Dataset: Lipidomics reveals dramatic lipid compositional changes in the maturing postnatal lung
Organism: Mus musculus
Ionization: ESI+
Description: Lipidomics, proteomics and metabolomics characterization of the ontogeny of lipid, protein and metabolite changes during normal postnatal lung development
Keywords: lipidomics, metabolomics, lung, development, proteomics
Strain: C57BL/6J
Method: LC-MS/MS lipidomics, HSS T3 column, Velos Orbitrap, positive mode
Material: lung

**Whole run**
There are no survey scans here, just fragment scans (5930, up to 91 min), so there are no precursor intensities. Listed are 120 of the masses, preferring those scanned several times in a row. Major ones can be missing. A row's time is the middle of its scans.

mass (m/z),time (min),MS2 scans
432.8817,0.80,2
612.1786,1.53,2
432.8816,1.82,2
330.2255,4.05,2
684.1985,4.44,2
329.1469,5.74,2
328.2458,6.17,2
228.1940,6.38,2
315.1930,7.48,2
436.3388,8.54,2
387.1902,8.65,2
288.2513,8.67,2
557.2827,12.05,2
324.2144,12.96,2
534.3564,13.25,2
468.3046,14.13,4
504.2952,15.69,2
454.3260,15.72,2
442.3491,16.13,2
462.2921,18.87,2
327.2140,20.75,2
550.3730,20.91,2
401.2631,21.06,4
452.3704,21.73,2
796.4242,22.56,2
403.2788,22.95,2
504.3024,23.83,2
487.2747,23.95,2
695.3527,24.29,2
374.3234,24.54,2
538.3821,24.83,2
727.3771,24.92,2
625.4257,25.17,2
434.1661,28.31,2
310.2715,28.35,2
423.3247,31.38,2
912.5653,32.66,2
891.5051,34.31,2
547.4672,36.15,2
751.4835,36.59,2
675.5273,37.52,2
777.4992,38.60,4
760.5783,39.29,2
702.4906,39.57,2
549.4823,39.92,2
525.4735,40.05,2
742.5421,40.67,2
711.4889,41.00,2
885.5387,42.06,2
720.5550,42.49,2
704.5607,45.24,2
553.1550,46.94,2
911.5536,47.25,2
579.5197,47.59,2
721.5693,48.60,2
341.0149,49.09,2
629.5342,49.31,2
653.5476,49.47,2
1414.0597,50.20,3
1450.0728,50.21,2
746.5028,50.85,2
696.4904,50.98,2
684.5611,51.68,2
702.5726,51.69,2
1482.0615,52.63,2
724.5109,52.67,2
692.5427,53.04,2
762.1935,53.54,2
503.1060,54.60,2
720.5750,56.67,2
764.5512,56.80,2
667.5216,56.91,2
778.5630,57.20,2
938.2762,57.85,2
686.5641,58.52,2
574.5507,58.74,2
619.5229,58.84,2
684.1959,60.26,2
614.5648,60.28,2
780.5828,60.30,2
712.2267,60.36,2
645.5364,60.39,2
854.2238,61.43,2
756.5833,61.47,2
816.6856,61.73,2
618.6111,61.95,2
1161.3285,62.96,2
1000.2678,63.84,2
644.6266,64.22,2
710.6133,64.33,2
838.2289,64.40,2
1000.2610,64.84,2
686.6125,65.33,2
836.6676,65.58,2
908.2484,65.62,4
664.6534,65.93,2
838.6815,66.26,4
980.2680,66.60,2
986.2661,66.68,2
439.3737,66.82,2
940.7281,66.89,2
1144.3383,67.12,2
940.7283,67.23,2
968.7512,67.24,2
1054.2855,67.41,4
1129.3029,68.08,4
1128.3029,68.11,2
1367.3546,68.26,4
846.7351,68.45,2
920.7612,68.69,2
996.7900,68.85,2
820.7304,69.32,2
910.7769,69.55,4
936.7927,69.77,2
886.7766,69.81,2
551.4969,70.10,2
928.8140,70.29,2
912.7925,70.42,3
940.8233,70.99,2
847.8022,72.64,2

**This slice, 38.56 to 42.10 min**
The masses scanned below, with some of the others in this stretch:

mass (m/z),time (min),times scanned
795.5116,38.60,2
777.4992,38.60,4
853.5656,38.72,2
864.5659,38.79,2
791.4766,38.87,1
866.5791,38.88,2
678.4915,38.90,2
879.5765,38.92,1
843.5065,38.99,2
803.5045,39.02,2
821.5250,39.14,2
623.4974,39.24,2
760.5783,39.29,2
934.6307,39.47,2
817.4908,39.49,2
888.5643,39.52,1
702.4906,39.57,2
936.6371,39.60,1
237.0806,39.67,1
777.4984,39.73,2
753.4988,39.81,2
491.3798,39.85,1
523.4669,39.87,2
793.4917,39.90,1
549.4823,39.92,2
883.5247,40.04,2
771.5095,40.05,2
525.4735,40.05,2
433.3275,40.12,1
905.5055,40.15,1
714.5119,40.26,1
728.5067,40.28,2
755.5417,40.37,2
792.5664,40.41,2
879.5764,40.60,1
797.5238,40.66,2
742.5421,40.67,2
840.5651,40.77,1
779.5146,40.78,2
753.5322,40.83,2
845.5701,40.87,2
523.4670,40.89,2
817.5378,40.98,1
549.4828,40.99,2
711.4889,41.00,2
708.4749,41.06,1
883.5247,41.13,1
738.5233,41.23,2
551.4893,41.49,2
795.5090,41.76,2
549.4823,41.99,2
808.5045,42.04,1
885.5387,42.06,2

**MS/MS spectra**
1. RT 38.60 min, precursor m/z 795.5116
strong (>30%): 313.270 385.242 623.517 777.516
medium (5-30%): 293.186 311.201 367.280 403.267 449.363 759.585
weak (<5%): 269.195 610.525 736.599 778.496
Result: The ion is C44H76O10P+. A better scan would help confirm this.

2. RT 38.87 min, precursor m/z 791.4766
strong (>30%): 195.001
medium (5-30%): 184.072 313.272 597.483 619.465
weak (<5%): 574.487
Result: C42H73NaO10P+; most likely C42H73O10P as [M+Na]+. No structure assigned. (p = 0.97). Likely class: Glycerophospholipids.
Peak formulas, by exact mass:
- 195.001 C3H9NaO6P+
- 313.272 C19H37O3+

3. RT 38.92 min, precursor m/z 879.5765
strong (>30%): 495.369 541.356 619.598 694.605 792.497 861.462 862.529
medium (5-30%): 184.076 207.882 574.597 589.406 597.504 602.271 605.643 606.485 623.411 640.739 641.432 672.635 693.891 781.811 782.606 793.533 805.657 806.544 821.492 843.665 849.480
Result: Tentative composition C48H84N2O10P+. Another ion of the same compound would help confirm this.

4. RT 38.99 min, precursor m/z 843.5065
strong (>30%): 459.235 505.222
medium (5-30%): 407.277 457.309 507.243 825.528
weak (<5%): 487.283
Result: Tentative composition C46H77NaO10P+. A better scan would help confirm this.

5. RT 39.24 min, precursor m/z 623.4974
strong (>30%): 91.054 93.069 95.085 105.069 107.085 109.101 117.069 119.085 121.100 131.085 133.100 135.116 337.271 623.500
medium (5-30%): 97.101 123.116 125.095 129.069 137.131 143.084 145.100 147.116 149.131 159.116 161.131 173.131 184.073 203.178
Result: C41H67O4+; most likely C41H68O5 as [M+H-H2O]+. No structure assigned. (p = 0.93). Likely class: Glycerolipids.
Peak formulas, by exact mass:
- 91.054 C7H7+
- 93.069 C7H9+
- 95.085 C7H11+
- 97.101 C7H13+
- 105.069 C8H9+
- 107.085 C8H11+
- 109.101 C8H13+
- 117.069 C9H9+
- 119.085 C9H11+
- 121.100 C9H13+
- 123.116 C9H15+
- 125.095 C8H13O+
- 129.069 C10H9+
- 131.085 C10H11+
- 133.100 C10H13+
- 135.116 C10H15+
- 137.131 C10H17+
- 143.084 C11H11+
- 145.100 C11H13+
- 147.116 C11H15+
- 149.131 C11H17+
- 159.116 C12H15+
- 161.131 C12H17+
- 173.131 C13H17+
- 203.178 C15H23+
- 337.271 C21H37O3+
- 623.500 C41H67O4+ precursor

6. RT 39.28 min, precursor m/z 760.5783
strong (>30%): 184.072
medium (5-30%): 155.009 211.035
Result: Level 3: PC 34:1 | C42H82NO8P | [M+H]+. Sum composition; the individual chains are not resolved.
Peak formulas, by exact mass:
- 155.009 C3H8O5P+
- 184.072 C5H15NO4P+
- 211.035 C6H12O6P+

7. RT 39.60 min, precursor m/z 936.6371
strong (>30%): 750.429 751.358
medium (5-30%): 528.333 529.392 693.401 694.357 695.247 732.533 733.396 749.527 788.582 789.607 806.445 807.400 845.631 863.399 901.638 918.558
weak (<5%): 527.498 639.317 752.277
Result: Tentative composition C56H88NO10+. What was isolated is the M+2 isotope of that ion.

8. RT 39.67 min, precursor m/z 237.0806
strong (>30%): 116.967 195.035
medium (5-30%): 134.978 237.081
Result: Likely inorganic or metal-containing ion. (p = 0.93)

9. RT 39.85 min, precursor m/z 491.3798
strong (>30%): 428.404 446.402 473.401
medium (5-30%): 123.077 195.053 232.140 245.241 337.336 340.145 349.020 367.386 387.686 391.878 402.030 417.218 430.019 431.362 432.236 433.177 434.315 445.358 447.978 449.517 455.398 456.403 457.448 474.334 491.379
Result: Mass differences fit C2H4O2 to 431.362.

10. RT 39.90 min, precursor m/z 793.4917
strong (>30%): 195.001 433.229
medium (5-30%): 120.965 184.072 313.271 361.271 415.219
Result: Tentative composition C42H75NaO10P+.
Peak formulas, by exact mass:
- 195.001 C3H9NaO6P+
- 313.271 C19H37O3+
- 361.271 C23H37O3+
- 415.219 C19H37NaO6P+
- 433.229 C19H39NaO7P+

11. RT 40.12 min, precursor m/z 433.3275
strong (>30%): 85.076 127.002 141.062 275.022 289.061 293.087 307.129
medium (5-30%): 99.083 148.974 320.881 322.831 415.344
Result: By mass alone: 127.002 C5H3O4+, 85.076 C4H9N2+.

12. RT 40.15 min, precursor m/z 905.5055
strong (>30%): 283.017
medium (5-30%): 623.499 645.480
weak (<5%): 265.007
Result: [M+Na]+ of PI 38:6, C47H79O13P. (p = 0.98).
Peak formulas, by exact mass:
- 265.007 C6H11NaO8P+
- 283.017 C6H13NaO9P+

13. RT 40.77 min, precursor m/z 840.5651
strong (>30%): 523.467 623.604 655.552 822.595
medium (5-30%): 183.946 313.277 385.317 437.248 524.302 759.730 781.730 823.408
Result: Tentative composition C46H83NO10P+.

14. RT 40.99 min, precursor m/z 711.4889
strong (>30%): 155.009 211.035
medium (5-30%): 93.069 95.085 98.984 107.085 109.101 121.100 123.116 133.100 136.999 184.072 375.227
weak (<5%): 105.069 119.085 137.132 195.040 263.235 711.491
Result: Tentative formulas, best first: C40H72O8P+, score 0.59. The first would be C40H71O8P as [M+H]+. Under C40H72O8P+: fragments: 375.227 C19H36O5P+, 263.235 C18H31O+, 211.035 C6H12O6P+, 195.040 C6H12O5P+, 155.009 C3H8O5P+, 137.132 C10H17+, 136.999 C3H6O4P+, 133.100 C10H13+, 123.116 C9H15+, 121.100 C9H13+, 119.085 C9H11+, 109.101 C8H13+, 107.085 C8H11+, 105.069 C8H9+, 98.984 H4O4P+, 95.085 C7H11+, 93.069 C7H9+.

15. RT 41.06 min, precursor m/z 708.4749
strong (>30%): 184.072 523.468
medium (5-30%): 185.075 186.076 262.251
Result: [M+H]+ of PS 30:0, C36H70NO10P (rule-based lipid annotation).
Peak formulas, by exact mass:
- 262.251 C18H32N+
- 523.468 C33H63O4+

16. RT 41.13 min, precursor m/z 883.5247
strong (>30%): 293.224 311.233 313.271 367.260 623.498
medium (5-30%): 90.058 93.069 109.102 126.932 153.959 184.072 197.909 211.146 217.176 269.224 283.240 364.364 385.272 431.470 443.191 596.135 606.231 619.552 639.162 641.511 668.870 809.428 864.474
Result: [M+H]+ of PI 38:6, C47H79O13P. (p = 0.93).
Peak formulas, by exact mass:
- 93.069 C7H9+
- 211.146 C16H19+
- 269.224 C20H29+
- 283.240 C21H31+
- 293.224 C22H29+
- 313.271 C19H37O3+
- 385.272 C25H37O3+
- 641.511 C41H69O5+

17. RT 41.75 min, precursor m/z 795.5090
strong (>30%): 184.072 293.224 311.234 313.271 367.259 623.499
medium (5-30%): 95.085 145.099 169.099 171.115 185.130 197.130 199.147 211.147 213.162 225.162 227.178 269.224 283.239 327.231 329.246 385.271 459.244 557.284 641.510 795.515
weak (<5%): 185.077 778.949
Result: By mass alone: 171.115 C13H15+, 145.099 C11H13+, 95.085 C7H11+.

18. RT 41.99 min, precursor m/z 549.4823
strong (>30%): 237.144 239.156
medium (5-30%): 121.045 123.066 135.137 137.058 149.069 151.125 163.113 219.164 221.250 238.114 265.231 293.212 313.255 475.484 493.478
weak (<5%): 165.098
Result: The ion is C35H65O4+. A better scan would help confirm this.

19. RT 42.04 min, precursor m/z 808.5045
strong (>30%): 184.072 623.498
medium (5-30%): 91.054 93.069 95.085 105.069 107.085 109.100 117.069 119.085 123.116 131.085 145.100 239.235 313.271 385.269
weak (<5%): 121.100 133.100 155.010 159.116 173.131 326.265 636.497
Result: PS 38:6, C44H74NO10P, [M+H]+; phosphatidylserine by its class-specific fragments.
Peak formulas, by exact mass:
- 91.054 C7H7+
- 93.069 C7H9+
- 95.085 C7H11+
- 105.069 C8H9+
- 107.085 C8H11+
- 109.100 C8H13+
- 117.069 C9H9+
- 119.085 C9H11+
- 121.100 C9H13+
- 123.116 C9H15+
- 131.085 C10H11+
- 133.100 C10H13+
- 145.100 C11H13+
- 155.010 C3H8O5P+
- 159.116 C12H15+
- 173.131 C13H17+
- 239.235 C16H31O+
- 313.271 C19H37O3+
- 636.497 C41H66NO4+

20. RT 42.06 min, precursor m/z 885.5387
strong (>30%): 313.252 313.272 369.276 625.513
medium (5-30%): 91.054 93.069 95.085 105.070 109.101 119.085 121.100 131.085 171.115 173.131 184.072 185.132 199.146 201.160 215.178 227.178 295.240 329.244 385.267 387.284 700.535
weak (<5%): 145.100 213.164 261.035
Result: Likely the lipid PI 38:5 (C47H81O13P, [M+H]+). A better scan would help confirm this. (p = 0.74).
Peak formulas, by exact mass:
- 91.054 C7H7+
- 93.069 C7H9+
- 95.085 C7H11+
- 105.070 C8H9+
- 109.101 C8H13+
- 119.085 C9H11+
- 121.100 C9H13+
- 131.085 C10H11+
- 145.100 C11H13+
- 171.115 C13H15+
- 173.131 C13H17+
- 185.132 C14H17+
- 215.178 C16H23+
- 227.178 C17H23+
- 261.035 C6H14O9P+
- 295.240 C22H31+
- 313.272 C19H37O3+
- 329.244 C22H33O2+
- 369.276 C25H37O2+
- 385.267 C18H42O6P+

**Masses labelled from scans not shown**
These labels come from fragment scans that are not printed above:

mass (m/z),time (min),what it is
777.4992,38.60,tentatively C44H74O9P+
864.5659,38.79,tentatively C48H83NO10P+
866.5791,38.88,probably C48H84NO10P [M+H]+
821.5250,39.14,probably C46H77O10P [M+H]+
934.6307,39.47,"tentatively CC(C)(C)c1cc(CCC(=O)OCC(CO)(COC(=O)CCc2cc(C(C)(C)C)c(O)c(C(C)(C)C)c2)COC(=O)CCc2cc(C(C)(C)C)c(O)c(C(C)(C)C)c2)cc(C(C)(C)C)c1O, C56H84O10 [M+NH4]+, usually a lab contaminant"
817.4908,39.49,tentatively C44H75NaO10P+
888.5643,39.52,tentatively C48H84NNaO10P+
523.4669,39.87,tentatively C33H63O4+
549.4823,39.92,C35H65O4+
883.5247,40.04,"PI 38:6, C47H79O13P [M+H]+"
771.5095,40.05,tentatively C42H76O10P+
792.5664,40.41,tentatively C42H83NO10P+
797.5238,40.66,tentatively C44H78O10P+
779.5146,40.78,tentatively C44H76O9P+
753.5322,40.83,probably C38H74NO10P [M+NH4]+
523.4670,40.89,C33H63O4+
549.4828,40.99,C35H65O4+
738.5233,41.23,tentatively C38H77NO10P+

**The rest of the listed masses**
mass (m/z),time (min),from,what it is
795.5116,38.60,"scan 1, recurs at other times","probably C44H76O10P+ (perhaps background, or a peak's tail)"
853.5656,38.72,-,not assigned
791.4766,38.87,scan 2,probably C42H73O10P [M+Na]+
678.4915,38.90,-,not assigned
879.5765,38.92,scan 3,tentatively C48H84N2O10P+
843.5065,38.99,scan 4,tentatively C46H77NaO10P+
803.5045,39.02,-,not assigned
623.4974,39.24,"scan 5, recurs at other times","probably C41H68O5 [M+H-H2O]+ (perhaps background, or a peak's tail)"
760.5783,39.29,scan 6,"PC 34:1, C42H82NO8P [M+H]+"
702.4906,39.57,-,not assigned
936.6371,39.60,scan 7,perhaps an isotope peak of C56H88NO10+
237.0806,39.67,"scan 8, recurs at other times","probably an inorganic or metal-containing ion (perhaps background, or a peak's tail)"
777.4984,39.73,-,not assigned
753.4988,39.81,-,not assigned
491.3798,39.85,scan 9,not assigned
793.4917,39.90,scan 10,tentatively C42H75NaO10P+
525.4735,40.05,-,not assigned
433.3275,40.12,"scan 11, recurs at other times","not assigned (perhaps background, or a peak's tail)"
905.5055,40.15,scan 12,"PI 38:6, C47H79O13P [M+Na]+"
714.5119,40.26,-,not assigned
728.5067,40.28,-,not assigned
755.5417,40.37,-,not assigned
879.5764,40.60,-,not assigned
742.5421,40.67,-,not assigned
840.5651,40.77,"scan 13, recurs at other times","tentatively C46H83NO10P+ (perhaps background, or a peak's tail)"
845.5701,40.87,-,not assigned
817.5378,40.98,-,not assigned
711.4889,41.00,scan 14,not assigned
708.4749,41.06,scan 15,"PS 30:0, C36H70NO10P [M+H]+"
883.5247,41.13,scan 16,"PI 38:6, C47H79O13P [M+H]+"
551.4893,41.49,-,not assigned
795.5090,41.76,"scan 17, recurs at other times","not assigned (perhaps background, or a peak's tail)"
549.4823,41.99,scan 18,probably C35H65O4+
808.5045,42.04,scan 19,"PS 38:6, C44H74NO10P [M+H]+"
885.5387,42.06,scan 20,"likely PI 38:5, C47H81O13P [M+H]+"